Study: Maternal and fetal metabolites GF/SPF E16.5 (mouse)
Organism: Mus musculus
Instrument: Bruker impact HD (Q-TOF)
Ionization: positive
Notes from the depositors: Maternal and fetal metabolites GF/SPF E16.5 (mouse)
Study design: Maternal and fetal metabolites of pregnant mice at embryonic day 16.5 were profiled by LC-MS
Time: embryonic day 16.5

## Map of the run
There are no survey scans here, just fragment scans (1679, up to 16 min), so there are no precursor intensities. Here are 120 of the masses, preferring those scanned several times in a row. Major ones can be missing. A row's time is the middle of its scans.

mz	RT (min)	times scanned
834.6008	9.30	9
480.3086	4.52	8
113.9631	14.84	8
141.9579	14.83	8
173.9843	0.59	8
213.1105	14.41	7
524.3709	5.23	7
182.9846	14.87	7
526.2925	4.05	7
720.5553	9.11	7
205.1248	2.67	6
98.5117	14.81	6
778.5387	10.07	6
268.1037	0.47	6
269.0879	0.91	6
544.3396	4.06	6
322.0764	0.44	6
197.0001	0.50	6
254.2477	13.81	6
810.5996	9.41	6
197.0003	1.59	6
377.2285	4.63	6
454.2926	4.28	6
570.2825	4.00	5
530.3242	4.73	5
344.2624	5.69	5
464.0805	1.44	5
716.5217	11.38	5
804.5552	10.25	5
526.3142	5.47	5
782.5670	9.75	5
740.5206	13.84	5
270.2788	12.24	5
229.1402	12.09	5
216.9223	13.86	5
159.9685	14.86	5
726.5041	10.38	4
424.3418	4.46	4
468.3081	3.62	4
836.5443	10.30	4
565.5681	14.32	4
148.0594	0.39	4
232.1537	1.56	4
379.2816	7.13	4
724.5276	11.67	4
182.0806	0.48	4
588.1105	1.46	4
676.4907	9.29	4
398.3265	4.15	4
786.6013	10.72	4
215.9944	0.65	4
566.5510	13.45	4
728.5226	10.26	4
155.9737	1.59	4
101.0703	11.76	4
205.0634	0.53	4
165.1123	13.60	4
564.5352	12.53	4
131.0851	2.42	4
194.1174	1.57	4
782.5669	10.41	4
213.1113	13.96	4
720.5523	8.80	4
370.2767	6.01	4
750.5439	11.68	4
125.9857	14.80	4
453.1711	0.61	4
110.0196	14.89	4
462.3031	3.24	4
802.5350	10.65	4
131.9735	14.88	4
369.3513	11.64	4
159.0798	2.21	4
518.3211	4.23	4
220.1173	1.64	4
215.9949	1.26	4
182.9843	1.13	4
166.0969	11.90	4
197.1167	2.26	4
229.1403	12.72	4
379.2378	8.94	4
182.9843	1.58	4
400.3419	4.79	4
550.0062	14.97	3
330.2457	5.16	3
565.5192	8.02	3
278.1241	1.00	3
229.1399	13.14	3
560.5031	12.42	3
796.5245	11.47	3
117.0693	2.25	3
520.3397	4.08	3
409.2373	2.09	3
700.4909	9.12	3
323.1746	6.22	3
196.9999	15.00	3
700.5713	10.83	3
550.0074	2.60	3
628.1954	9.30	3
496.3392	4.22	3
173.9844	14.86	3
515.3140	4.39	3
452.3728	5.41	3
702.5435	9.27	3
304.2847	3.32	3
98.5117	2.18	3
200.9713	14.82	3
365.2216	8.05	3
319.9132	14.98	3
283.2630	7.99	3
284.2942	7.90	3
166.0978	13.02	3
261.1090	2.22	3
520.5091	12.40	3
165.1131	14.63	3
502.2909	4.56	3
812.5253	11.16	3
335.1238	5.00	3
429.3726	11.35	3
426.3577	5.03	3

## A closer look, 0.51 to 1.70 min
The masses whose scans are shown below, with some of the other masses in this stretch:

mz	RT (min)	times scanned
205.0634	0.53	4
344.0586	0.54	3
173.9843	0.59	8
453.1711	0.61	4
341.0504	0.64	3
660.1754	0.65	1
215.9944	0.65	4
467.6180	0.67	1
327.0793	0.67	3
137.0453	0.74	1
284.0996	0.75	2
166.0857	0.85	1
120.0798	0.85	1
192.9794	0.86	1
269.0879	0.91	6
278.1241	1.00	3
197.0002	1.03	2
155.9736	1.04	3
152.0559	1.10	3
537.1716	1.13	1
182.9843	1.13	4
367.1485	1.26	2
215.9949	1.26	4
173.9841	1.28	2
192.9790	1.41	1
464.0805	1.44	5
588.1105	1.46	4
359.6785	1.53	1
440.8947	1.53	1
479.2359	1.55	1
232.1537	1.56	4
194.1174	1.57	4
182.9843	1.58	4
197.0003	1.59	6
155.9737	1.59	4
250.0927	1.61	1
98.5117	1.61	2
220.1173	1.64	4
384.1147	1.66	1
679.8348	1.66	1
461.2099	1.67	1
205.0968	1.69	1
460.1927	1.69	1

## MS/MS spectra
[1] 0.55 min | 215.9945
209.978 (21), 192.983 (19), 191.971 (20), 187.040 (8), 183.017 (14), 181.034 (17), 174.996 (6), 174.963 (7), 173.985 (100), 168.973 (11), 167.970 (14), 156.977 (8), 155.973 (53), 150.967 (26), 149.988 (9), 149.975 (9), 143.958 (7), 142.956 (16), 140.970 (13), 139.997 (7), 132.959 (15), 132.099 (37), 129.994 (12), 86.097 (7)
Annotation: Reads as inorganic or metal-containing ion. Confidence 0.80.

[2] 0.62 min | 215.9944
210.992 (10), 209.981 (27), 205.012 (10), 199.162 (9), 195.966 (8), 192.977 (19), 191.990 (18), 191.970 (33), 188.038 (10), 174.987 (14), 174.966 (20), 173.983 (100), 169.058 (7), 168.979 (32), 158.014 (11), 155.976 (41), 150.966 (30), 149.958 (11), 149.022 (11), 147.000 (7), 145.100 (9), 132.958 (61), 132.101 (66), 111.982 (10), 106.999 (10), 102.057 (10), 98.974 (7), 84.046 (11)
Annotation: Reads as inorganic or metal-containing ion. Confidence 0.80.

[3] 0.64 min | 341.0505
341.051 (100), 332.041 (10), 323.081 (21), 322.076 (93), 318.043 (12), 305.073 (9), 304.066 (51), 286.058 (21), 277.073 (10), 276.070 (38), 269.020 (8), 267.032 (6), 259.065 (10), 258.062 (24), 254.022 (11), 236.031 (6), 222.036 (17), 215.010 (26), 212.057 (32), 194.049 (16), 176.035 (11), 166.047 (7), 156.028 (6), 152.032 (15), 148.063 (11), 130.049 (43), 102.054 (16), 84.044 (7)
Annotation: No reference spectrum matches. No formula scored well. Low-mass fragments fit 102.054 C4H8NO2+, 84.044 C4H6NO+.

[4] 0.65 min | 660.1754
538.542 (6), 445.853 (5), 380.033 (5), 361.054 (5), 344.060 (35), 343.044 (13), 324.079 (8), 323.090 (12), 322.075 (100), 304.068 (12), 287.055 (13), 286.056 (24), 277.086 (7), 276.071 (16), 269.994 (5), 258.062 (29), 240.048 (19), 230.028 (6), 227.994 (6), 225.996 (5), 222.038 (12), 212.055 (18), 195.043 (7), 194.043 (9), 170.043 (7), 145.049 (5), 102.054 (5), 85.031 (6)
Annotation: Best ion formula, uncertain: C27H34NO18+. Confidence 0.53.
Peak assignments: 102.054 C4H8NO2+; 145.049 C6H9O4+; 194.043 C9H8NO4+; 195.043 C13H7O2+; 212.055 C9H10NO5+; 222.038 C10H8NO5+; 230.028 C8H8NO7+; 240.048 C10H10NO6+; 276.071 C10H14NO8+; 277.086 C18H13O3+; 286.056 C11H12NO8+; 322.075 C11H16NO10+; 323.090 C19H15O5+; 343.044 C17H11O8+; 344.060 C13H14NO10+; 361.054 C17H13O9+

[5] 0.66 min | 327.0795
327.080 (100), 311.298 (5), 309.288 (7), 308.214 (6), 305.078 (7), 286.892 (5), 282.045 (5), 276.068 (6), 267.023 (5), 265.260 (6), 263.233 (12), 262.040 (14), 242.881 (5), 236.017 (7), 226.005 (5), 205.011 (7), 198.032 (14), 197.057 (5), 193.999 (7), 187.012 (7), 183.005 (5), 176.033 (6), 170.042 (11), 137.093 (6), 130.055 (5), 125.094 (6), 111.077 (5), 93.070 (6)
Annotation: Composition C11H16N2NaO8+; not identified further. Another ion of the same compound would help confirm this.

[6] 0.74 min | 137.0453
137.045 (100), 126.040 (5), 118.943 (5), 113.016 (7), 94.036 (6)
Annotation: Composition C5H5N4O+; not identified further. May be an in-source fragment.

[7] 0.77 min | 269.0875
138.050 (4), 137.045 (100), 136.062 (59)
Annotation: C10H12N4O5, seen as [M+H]+; assigned to Inosine, O=c1nc[nH]c2c1ncn2C1OC(CO)C(O)C1O. Confidence 0.90. Likely class: Purine nucleosides.
Ranked candidates for C10H12N4O5 [M+H]+: Inosine, O=c1nc[nH]c2c1ncn2C1OC(CO)C(O)C1O 0.90; something else 0.10
Peak assignments: 136.062 C7H8N2O+•; 137.045 C5H5N4O+ (*n1cnc2c(=O)nc[nH]c21)

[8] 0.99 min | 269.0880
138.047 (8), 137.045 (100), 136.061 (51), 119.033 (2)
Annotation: C10H12N4O5, seen as [M+H]+; assigned to Inosine, O=c1nc[nH]c2c1ncn2C1OC(CO)C(O)C1O. Confidence 0.91. Likely class: Purine nucleosides.
Ranked candidates for C10H12N4O5 [M+H]+: Inosine, O=c1nc[nH]c2c1ncn2C1OC(CO)C(O)C1O 0.91; something else 0.09
Peak assignments: 137.045 C5H5N4O+ (*n1cnc2c(=O)nc[nH]c21)

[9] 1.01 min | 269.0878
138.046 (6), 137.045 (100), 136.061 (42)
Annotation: C10H12N4O5, seen as [M+H]+; assigned to Inosine, O=c1nc[nH]c2c1ncn2C1OC(CO)C(O)C1O. Confidence 0.91. Likely class: Purine nucleosides.
Ranked candidates for C10H12N4O5 [M+H]+: Inosine, O=c1nc[nH]c2c1ncn2C1OC(CO)C(O)C1O 0.91; something else 0.09
Peak assignments: 137.045 C5H5N4O+ (*n1cnc2c(=O)nc[nH]c21)

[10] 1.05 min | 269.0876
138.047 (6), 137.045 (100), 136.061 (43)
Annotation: C10H12N4O5, seen as [M+H]+; assigned to Inosine, O=c1nc[nH]c2c1ncn2C1OC(CO)C(O)C1O. Confidence 0.91. Likely class: Purine nucleosides.
Ranked candidates for C10H12N4O5 [M+H]+: Inosine, O=c1nc[nH]c2c1ncn2C1OC(CO)C(O)C1O 0.91; something else 0.09
Peak assignments: 137.045 C5H5N4O+ (*n1cnc2c(=O)nc[nH]c21)

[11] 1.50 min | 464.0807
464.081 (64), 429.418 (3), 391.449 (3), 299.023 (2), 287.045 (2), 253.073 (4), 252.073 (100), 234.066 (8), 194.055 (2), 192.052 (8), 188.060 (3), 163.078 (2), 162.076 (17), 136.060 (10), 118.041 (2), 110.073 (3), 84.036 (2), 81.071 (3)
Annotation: Formula C14H18N5O11P, ion [M+H]+. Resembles 2-[[9-[(2S,3S,4R,5R)-3,4-dihydroxy-5-(phosphonooxymethyl)oxolan-2-yl]purin-6-yl]amino]butanedioic acid (c12ncnc(NC(CC(=O)O)C(=O)O)c1ncn2C1OC(COP(=O)(O)O)C(O)C1O) but not peak for peak; possibly an isomer. Belongs to Nucleosides, nucleotides, and analogues / Purine nucleotides.
Peak assignments: 136.060 C4H10NO4+; 192.052 C5H11N3O3P+; 253.073 C11H14N2O3P+; 464.081 precursor

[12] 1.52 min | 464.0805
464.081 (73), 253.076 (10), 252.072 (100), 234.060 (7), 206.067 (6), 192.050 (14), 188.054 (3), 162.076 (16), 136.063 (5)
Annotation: [M+H]+ of 2-[[9-[(2S,3S,4R,5R)-3,4-dihydroxy-5-(phosphonooxymethyl)oxolan-2-yl]purin-6-yl]amino]butanedioic acid (C14H18N5O11P); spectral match. O=C(O)CC(Nc1ncnc2c1ncn2C1OC(COP(=O)(O)O)C(O)C1O)C(=O)O. Compound class: Nucleosides, nucleotides, and analogues > Purine nucleotides.
Peak assignments: 162.076 C6H12NO4+; 252.072 C9H10N5O4+ (*n1cnc2c(NC(CC(=O)O)C(=O)O)ncnc21); 464.081 precursor

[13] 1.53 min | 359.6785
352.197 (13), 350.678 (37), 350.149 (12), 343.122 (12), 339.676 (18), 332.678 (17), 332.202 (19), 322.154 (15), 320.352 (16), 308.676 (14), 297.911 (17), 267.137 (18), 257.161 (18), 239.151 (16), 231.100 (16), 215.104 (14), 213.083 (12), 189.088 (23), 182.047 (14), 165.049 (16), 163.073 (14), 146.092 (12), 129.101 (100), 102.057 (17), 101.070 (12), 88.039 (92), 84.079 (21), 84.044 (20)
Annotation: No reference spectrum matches. No formula scored well. Low-mass fragments fit 88.039 C3H6NO2+, 84.044 C4H6NO+.

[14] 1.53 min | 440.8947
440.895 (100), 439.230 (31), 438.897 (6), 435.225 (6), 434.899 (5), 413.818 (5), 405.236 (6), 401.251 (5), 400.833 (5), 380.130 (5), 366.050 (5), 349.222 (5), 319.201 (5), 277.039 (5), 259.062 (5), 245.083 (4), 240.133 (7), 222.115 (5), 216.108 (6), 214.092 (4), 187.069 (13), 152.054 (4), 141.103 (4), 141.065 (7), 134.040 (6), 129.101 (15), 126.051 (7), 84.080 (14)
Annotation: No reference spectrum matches. No formula scored well. Low-mass fragments fit 141.065 C6H9N2O2+, 84.080 C5H10N+.

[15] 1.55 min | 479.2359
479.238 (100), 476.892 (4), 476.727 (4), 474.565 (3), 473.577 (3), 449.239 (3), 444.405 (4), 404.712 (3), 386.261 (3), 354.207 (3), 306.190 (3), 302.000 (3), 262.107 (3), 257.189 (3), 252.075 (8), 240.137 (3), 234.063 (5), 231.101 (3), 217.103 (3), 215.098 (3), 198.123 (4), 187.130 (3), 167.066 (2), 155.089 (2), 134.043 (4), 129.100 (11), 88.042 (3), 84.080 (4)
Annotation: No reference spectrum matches. No formula scored well.

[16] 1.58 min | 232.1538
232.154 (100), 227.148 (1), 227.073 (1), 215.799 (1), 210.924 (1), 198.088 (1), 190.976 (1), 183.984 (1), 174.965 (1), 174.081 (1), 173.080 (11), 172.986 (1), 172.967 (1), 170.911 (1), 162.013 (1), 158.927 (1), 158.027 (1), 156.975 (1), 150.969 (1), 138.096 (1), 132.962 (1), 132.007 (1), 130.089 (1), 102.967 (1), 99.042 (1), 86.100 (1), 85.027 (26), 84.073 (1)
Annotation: Composition C11H22NO4+; not identified further. Confidence 0.99.
Peak assignments: 85.027 C4H5O2+ loss of C7H17NO2; 173.080 C8H13O4+ loss of C3H9N; 232.154 precursor

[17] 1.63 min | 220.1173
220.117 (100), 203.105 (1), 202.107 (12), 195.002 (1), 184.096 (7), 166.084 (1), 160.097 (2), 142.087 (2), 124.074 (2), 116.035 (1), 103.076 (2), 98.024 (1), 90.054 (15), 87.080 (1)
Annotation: Neutral formula C9H17NO5 ([M+H]+); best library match pantothenic acid, SMILES O=C(NCCC(=O)O)C(O)C(C)(C)CO. Class: Organic oxygen compounds / Organooxygen compounds.
Peak assignments: 87.080 C5H11O+ loss of C4H7NO4; 90.054 C3H8NO2+ loss of C6H10O3; 98.024 C4H4NO2+; 103.076 C5H11O2+ (*C(O)C(C)(C)CO); 116.035 C4H6NO3+ (*C(=O)NCCC(=O)O); 160.097 C7H14NO3+ (*CNC(=O)C(O)C(C)(C)CO); 184.096 C9H14NO3+ loss of 2 H2O; 202.107 C9H16NO4+ loss of H2O; 220.117 precursor

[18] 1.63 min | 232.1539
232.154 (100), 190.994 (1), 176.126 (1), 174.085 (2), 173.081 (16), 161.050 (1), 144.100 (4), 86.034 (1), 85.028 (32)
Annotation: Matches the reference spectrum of CAR 4:0: C11H21NO4, ion [M+H]+. Belongs to acylcarnitine.
Peak assignments: 85.028 C4H5O2+ loss of C7H17NO2; 144.100 C7H14NO2+ loss of C4H8O2; 173.081 C8H13O4+ loss of C3H9N; 232.154 precursor

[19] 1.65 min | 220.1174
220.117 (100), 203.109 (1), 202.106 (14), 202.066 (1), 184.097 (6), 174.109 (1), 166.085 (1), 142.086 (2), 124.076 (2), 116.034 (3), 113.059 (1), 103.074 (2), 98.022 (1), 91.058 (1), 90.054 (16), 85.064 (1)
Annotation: Level 2: pantothenic acid | C9H17NO5 | [M+H]+ | CC(C)(CO)C(O)C(=O)NCCC(=O)O. (Organic oxygen compounds > Organooxygen compounds).
Peak assignments: 85.064 C5H9O+ loss of C4H9NO4; 90.054 C3H8NO2+ loss of C6H10O3; 103.074 C5H11O2+ (*C(O)C(C)(C)CO); 116.034 C4H6NO3+ (*C(=O)NCCC(=O)O); 124.076 C7H10NO+; 142.086 C7H12NO2+ loss of C2H6O3; 166.085 C9H12NO2+ loss of 3 H2O; 184.097 C9H14NO3+ loss of 2 H2O; 202.106 C9H16NO4+ loss of H2O; 220.117 precursor

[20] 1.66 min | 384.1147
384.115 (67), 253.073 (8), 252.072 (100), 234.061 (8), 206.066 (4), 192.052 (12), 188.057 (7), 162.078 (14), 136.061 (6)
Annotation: C14H17N5O8, seen as [M+H]+. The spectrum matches S-N6-succinyladenosine, C(C(=O)O)C(Nc1ncnc2c1ncn2C1OC(CO)C(O)C1O)C(=O)O (MSI level 2). (Purine nucleosides).
Peak assignments: 162.078 C9H10N2O+•; 192.052 C7H6N5O2+ loss of C7H12O6; 206.066 C8H8N5O2+ loss of C6H10O6; 234.061 C9H8N5O3+ loss of C5H10O5; 252.072 C9H10N5O4+ (*n1cnc2c(NC(CC(=O)O)C(=O)O)ncnc21); 384.115 precursor

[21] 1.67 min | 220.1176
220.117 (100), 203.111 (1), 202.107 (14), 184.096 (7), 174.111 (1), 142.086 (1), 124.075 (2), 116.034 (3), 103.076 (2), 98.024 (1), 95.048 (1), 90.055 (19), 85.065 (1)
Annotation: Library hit: pantothenic acid; C9H17NO5; [M+H]+; CC(C)(CO)C(O)C(=O)NCCC(=O)O. (Organic oxygen compounds / Organooxygen compounds).
Peak assignments: 85.065 C5H9O+ loss of C4H9NO4; 90.055 C3H8NO2+ loss of C6H10O3; 98.024 C4H4NO2+; 103.076 C5H11O2+ (*C(O)C(C)(C)CO); 116.034 C4H6NO3+ (*C(=O)NCCC(=O)O); 124.075 C7H10NO+; 142.086 C7H12NO2+ loss of C2H6O3; 174.111 C8H16NO3+ loss of CH2O2; 184.096 C9H14NO3+ loss of 2 H2O; 202.107 C9H16NO4+ loss of H2O; 220.117 precursor

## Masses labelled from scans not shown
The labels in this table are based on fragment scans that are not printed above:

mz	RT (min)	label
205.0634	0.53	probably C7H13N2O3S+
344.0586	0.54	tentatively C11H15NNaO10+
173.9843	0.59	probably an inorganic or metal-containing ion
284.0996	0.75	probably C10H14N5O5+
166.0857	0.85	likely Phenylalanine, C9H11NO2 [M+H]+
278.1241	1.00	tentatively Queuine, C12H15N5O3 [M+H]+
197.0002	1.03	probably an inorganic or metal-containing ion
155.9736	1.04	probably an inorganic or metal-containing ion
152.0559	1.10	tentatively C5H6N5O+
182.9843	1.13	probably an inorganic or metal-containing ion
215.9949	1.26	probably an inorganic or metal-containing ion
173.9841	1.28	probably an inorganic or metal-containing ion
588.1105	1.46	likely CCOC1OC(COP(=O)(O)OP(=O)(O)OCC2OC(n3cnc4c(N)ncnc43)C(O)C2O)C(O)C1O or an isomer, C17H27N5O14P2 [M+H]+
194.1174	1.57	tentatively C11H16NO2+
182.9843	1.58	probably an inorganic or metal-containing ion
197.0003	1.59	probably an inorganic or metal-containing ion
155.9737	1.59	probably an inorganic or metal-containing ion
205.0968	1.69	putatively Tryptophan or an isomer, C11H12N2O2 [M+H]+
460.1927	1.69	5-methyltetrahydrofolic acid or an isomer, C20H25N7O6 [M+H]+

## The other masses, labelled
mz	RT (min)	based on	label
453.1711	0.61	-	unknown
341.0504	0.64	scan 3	unknown
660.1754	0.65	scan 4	tentatively C27H34NO18+
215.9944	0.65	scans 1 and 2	probably an inorganic or metal-containing ion
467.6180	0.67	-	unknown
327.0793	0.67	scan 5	probably C11H16N2NaO8+
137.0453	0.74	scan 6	probably C5H5N4O+
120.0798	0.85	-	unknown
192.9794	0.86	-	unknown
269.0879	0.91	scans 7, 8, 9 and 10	Inosine, C10H12N4O5 [M+H]+
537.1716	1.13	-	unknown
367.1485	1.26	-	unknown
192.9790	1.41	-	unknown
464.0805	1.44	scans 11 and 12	putatively 2-[[9-[(2S,3S,4R,5R)-3,4-dihydroxy-5-(phosphonooxymethyl)oxolan-2-yl]purin-6-yl]amino]butanedioic acid, C14H18N5O11P [M+H]+
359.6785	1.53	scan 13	unknown
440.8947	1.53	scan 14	unknown
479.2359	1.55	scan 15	unknown
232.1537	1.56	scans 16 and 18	putatively CAR 4:0, C11H21NO4 [M+H]+
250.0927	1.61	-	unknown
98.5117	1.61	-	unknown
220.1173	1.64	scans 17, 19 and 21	putatively pantothenic acid, C9H17NO5 [M+H]+
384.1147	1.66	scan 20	putatively S-N6-succinyladenosine, C14H17N5O8 [M+H]+
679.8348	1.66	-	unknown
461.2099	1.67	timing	probably [2M+Na]+ of the molecule that gives 220.1173 (putatively pantothenic acid)

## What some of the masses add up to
- At 1.64 min, 2 masses probably come from one molecule, putatively pantothenic acid (C9H17NO5): 220.1173 [M+H]+ and 461.2099 [2M+Na]+.